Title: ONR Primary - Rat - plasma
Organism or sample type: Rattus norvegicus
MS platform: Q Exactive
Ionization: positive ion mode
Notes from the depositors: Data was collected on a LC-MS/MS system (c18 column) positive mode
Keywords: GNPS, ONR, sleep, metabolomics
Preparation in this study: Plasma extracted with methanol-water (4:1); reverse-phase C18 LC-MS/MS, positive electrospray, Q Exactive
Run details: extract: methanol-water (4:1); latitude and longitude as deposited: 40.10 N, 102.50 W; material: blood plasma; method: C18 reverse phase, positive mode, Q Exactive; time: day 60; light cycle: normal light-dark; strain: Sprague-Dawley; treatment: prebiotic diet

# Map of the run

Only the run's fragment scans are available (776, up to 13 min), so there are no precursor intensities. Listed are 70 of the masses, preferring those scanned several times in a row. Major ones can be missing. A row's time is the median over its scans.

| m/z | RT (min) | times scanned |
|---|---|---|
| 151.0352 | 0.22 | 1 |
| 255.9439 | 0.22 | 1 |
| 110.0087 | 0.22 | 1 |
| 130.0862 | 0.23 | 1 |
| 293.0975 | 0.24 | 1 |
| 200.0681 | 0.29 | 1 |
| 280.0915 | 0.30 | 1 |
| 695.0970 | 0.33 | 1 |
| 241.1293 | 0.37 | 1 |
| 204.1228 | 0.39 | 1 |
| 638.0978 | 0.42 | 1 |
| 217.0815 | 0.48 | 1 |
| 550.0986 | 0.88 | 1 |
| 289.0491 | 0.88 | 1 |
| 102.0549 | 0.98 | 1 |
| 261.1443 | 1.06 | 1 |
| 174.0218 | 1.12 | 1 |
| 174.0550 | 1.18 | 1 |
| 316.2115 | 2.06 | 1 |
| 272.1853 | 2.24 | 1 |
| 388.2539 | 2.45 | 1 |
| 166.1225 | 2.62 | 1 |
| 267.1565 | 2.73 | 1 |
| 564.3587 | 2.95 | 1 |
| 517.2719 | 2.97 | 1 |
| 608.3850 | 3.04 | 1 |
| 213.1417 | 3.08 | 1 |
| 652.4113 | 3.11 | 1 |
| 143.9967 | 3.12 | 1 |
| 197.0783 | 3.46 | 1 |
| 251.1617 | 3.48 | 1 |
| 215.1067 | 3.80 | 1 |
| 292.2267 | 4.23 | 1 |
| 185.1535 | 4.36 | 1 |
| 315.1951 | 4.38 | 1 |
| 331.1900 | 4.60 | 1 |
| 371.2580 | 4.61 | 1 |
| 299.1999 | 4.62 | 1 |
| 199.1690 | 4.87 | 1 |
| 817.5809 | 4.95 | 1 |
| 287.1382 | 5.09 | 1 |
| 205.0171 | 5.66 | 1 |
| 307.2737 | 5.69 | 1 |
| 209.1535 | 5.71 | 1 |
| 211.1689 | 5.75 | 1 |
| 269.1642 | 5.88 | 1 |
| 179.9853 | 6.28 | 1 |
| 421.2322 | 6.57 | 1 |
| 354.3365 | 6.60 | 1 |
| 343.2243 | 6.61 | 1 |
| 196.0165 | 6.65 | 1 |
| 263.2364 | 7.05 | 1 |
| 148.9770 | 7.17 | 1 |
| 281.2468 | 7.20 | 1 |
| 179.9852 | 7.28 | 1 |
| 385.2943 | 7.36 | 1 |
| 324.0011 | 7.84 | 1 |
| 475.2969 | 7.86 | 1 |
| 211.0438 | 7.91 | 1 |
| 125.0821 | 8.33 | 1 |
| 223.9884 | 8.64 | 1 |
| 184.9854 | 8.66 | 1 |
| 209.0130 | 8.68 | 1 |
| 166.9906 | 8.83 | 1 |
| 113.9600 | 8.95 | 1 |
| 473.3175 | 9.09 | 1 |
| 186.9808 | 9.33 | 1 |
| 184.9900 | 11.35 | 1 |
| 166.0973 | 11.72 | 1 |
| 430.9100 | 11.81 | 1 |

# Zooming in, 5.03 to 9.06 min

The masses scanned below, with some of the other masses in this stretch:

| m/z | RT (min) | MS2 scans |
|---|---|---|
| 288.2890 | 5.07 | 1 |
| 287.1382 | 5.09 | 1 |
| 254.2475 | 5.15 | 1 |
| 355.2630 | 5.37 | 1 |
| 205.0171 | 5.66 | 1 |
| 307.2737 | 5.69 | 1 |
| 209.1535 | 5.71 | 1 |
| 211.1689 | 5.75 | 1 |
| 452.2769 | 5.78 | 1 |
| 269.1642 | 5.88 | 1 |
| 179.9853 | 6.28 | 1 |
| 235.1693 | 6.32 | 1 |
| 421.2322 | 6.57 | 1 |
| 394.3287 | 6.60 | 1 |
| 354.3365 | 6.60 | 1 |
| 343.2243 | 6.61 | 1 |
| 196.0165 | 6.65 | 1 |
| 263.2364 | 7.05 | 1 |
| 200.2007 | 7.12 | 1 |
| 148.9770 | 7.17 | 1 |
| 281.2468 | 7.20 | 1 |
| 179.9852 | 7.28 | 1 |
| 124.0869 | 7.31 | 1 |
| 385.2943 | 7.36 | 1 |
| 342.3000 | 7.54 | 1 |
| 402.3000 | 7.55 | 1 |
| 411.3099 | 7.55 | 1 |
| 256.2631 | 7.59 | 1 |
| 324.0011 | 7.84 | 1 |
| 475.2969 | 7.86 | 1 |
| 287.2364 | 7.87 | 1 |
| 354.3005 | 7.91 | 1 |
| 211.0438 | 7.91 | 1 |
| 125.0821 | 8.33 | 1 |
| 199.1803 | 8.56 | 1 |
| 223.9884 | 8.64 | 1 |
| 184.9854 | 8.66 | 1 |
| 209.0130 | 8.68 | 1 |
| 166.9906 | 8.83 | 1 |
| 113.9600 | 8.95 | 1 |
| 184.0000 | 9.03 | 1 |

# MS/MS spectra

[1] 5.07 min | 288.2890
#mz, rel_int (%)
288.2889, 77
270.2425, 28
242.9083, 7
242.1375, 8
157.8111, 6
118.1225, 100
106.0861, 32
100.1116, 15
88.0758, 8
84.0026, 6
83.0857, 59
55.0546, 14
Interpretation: The ion is C17H38NO2+. Estimated probability 1.00.
Peak assignments: 55.0546 = C4H7+ | 83.0857 = C6H11+ | 288.2889 = precursor

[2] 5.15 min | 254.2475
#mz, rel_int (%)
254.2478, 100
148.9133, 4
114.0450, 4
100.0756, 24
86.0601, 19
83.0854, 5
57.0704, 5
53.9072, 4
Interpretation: The ion is C16H32NO+. Estimated probability 0.99.
Peak assignments: 57.0704 = C4H9+ | 83.0854 = C6H11+ | 86.0601 = C4H8NO+ | 100.0756 = C5H10NO+ | 254.2478 = precursor

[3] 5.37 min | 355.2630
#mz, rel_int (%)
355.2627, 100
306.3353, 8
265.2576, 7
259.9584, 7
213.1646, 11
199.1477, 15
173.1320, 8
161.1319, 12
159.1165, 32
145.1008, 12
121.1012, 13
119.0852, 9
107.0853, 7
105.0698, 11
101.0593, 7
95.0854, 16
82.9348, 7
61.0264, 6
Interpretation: Tentative composition C24H35O2+. Estimated probability 0.76.
Peak assignments: 95.0854 = C7H11+ | 101.0593 = C5H9O2+ | 105.0698 = C8H9+ | 107.0853 = C8H11+ | 119.0852 = C9H11+ | 121.1012 = C9H13+ | 145.1008 = C11H13+ | 159.1165 = C12H15+ | 161.1319 = C12H17+ | 173.1320 = C13H17+ | 199.1477 = C15H19+ | 213.1646 = C16H21+ | 355.2627 = precursor

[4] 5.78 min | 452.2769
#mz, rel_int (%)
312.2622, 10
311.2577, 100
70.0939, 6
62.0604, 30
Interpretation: Likely formula C21H42NO7P ([M+H]+, ion C21H43NO7P+). Estimated probability 0.90. Class: Glycerophospholipids.
Peak assignments: 62.0604 = C2H8NO+ | 311.2577 = C19H35O3+

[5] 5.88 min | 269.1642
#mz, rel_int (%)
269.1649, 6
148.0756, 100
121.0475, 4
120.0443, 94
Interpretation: Best structure, with high confidence: 1,3-diethyldiphenylurea, CCN(C(=O)N(CC)c1ccccc1)c1ccccc1 (C17H20N2O, [M+H]+). Estimated probability 0.93. Class: Benzene and substituted derivatives.
Possible structures for C17H20N2O [M+H]+ (probability): 0.93 1,3-diethyldiphenylurea, CCN(C(=O)N(CC)c1ccccc1)c1ccccc1 | 0.07 something else
Peak assignments: 120.0443 = C7H6NO+ | 148.0756 = C9H10NO+ from *C(=O)N(CC)c1ccccc1 | 269.1649 = precursor

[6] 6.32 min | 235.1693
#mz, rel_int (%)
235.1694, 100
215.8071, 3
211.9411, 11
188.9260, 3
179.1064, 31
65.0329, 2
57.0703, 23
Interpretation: Likely formula C15H22O2 ([M+H]+, ion C15H23O2+). Estimated probability 0.95.
Possible structures for C15H22O2 [M+H]+ (probability): 0.46 3,5-Ditert-butyl-4-hydroxybenzaldehyde, CC(C)(C)c1cc(C=O)cc(C(C)(C)C)c1O | 0.07 3,5-Di-tert-butylsalicylaldehyde, CC(C)(C)c1cc(C=O)c(O)c(C(C)(C)C)c1 | 0.06 1-(4-butoxyphenyl)pentan-1-one, CCCCOc1ccc(C(=O)CCCC)cc1 | 0.41 something else
Peak assignments: 57.0703 = C4H9+ | 179.1064 = C11H15O2+ (C4H8 lost) | 235.1694 = precursor

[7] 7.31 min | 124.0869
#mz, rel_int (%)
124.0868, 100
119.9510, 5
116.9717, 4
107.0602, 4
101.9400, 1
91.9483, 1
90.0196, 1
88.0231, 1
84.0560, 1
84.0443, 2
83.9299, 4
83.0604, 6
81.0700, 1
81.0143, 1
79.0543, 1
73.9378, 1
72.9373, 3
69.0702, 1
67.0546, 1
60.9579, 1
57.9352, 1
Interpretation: The ion is C6H10N3+.

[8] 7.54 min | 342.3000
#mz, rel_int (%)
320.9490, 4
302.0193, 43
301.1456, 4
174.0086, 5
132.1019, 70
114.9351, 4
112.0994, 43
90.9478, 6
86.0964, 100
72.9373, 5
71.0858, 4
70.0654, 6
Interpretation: Likely formula C20H39NO3 ([M+H]+, ion C20H40NO3+). Estimated probability 0.99. Class: Carboxylic acids and derivatives.
Possible structures for C20H39NO3 [M+H]+ (probability): 0.26 Leu-C14:0, CCCCCCCCCCCCCC(=O)NC(CC(C)C)C(=O)O | 0.74 something else
Peak assignments: 70.0654 = C4H8N+ | 71.0858 = C5H11+ | 86.0964 = C5H12N+ | 132.1019 = C6H14NO2+

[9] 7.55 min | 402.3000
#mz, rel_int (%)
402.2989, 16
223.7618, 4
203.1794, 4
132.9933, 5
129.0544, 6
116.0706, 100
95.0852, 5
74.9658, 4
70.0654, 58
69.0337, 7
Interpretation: The ion is C25H40NO3+. Estimated probability 0.98.
Peak assignments: 69.0337 = C4H5O+ | 70.0654 = C4H8N+ | 95.0852 = C7H11+ | 116.0706 = C5H10NO2+ | 129.0544 = C6H9O3+ | 203.1794 = C15H23+ | 402.2989 = precursor

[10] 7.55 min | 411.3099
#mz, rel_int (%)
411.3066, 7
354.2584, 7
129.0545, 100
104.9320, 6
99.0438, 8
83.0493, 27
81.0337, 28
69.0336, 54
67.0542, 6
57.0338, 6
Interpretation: The ion is C24H43O5+. Estimated probability 0.93.
Peak assignments: 57.0338 = C3H5O+ | 67.0542 = C5H7+ | 69.0336 = C4H5O+ | 81.0337 = C5H5O+ | 83.0493 = C5H7O+ | 99.0438 = C5H7O2+ | 129.0545 = C6H9O3+ | 411.3066 = precursor

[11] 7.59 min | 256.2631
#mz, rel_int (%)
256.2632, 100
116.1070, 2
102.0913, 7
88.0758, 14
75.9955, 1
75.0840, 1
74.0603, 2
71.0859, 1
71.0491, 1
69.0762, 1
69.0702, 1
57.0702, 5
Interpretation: Level 2: Palmitamide | C16H33NO | [M+H]+ | CCCCCCCCCCCCCCCC(N)=O Branching and double-bond position are not determined by this spectrum. Compound class: Fatty Acyls.
Peak assignments: 57.0702 = C4H9+ | 69.0702 = C5H9+ | 71.0491 = C4H7O+ | 71.0859 = C5H11+ | 74.0603 = C3H8NO+ | 88.0758 = C4H10NO+ | 102.0913 = C5H12NO+ | 116.1070 = C6H14NO+ | 256.2632 = precursor

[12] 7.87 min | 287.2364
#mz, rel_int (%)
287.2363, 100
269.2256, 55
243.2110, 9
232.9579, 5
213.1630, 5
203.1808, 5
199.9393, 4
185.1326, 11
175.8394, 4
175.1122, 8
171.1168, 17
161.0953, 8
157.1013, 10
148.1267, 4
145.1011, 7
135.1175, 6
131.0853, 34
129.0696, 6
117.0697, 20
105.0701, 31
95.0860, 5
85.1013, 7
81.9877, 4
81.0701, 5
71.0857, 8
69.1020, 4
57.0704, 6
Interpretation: The ion is C20H31O+. Estimated probability 1.00.
Peak assignments: 57.0704 = C4H9+ | 71.0857 = C5H11+ | 81.0701 = C6H9+ | 85.1013 = C6H13+ | 95.0860 = C7H11+ | 105.0701 = C8H9+ | 117.0697 = C9H9+ | 129.0696 = C10H9+ | 131.0853 = C10H11+ | 135.1175 = C10H15+ | 145.1011 = C11H13+ | 157.1013 = C12H13+ | 161.0953 = C11H13O+ | 171.1168 = C13H15+ | 175.1122 = C12H15O+ | 185.1326 = C14H17+ | 213.1630 = C16H21+ (C4H10O lost) | 243.2110 = C18H27+ (C2H4O lost) | 269.2256 = C20H29+ (H2O lost) | 287.2363 = precursor

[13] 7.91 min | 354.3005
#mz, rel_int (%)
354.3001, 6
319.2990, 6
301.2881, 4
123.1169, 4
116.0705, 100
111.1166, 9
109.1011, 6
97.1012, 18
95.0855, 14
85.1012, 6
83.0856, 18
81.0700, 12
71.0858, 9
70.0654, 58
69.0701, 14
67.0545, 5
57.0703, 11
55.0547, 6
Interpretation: The ion is C21H40NO3+. Estimated probability 1.00. Class: Carboxylic acids and derivatives.
Peak assignments: 55.0547 = C4H7+ | 57.0703 = C4H9+ | 67.0545 = C5H7+ | 69.0701 = C5H9+ | 70.0654 = C4H8N+ | 71.0858 = C5H11+ | 81.0700 = C6H9+ | 83.0856 = C6H11+ | 85.1012 = C6H13+ | 95.0855 = C7H11+ | 97.1012 = C7H13+ | 109.1011 = C8H13+ | 111.1166 = C8H15+ | 116.0705 = C5H10NO2+ | 123.1169 = C9H15+ | 354.3001 = precursor

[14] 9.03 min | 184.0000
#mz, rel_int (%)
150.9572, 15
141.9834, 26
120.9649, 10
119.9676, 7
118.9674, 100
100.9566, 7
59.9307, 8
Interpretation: Reads as inorganic or metal-containing ion. Estimated probability 0.80.

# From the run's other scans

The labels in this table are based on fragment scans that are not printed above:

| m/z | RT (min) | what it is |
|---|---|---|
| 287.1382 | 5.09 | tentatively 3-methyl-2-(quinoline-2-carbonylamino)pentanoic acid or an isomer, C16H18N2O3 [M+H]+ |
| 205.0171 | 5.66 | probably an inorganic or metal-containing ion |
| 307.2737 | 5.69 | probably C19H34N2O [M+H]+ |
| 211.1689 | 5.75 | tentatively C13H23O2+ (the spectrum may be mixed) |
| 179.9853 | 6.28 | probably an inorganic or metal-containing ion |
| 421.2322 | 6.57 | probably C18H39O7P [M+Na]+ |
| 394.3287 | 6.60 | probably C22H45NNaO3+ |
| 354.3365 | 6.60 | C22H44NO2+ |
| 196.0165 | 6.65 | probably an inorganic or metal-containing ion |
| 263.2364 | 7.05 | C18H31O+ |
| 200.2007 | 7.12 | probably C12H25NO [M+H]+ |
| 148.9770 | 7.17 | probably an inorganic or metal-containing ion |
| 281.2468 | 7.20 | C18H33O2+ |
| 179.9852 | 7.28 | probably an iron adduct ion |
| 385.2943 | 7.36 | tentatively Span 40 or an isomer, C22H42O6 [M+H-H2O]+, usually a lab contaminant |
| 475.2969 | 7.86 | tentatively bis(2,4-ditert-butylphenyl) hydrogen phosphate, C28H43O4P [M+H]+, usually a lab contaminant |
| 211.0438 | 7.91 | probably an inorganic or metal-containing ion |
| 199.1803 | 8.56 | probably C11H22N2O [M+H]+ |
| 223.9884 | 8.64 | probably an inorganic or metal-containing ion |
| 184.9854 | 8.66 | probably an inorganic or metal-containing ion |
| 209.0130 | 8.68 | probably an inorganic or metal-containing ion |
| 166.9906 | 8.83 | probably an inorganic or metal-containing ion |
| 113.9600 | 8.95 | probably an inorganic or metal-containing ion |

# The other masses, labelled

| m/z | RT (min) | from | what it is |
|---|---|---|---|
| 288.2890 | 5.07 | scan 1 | C17H38NO2+ |
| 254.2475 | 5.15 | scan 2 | C16H32NO+ |
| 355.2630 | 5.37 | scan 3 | tentatively C24H35O2+ |
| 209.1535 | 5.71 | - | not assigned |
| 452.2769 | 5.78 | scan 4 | probably C21H42NO7P [M+H]+ |
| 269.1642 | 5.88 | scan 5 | 1,3-diethyldiphenylurea, C17H20N2O [M+H]+, usually a lab contaminant |
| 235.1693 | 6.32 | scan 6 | probably C15H22O2 [M+H]+ |
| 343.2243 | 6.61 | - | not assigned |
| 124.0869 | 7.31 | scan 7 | probably C6H10N3+ |
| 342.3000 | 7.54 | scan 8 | probably C20H39NO3 [M+H]+ |
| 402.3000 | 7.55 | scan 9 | C25H40NO3+ |
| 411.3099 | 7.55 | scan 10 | C24H43O5+ |
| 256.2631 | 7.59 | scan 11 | putatively Palmitamide or an isomer, C16H33NO [M+H]+, usually a lab contaminant |
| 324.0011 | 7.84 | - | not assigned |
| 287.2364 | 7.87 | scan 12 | C20H31O+ |
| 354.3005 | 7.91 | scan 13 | C21H40NO3+ |
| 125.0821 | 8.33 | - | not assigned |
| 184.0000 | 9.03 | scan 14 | probably an inorganic or metal-containing ion |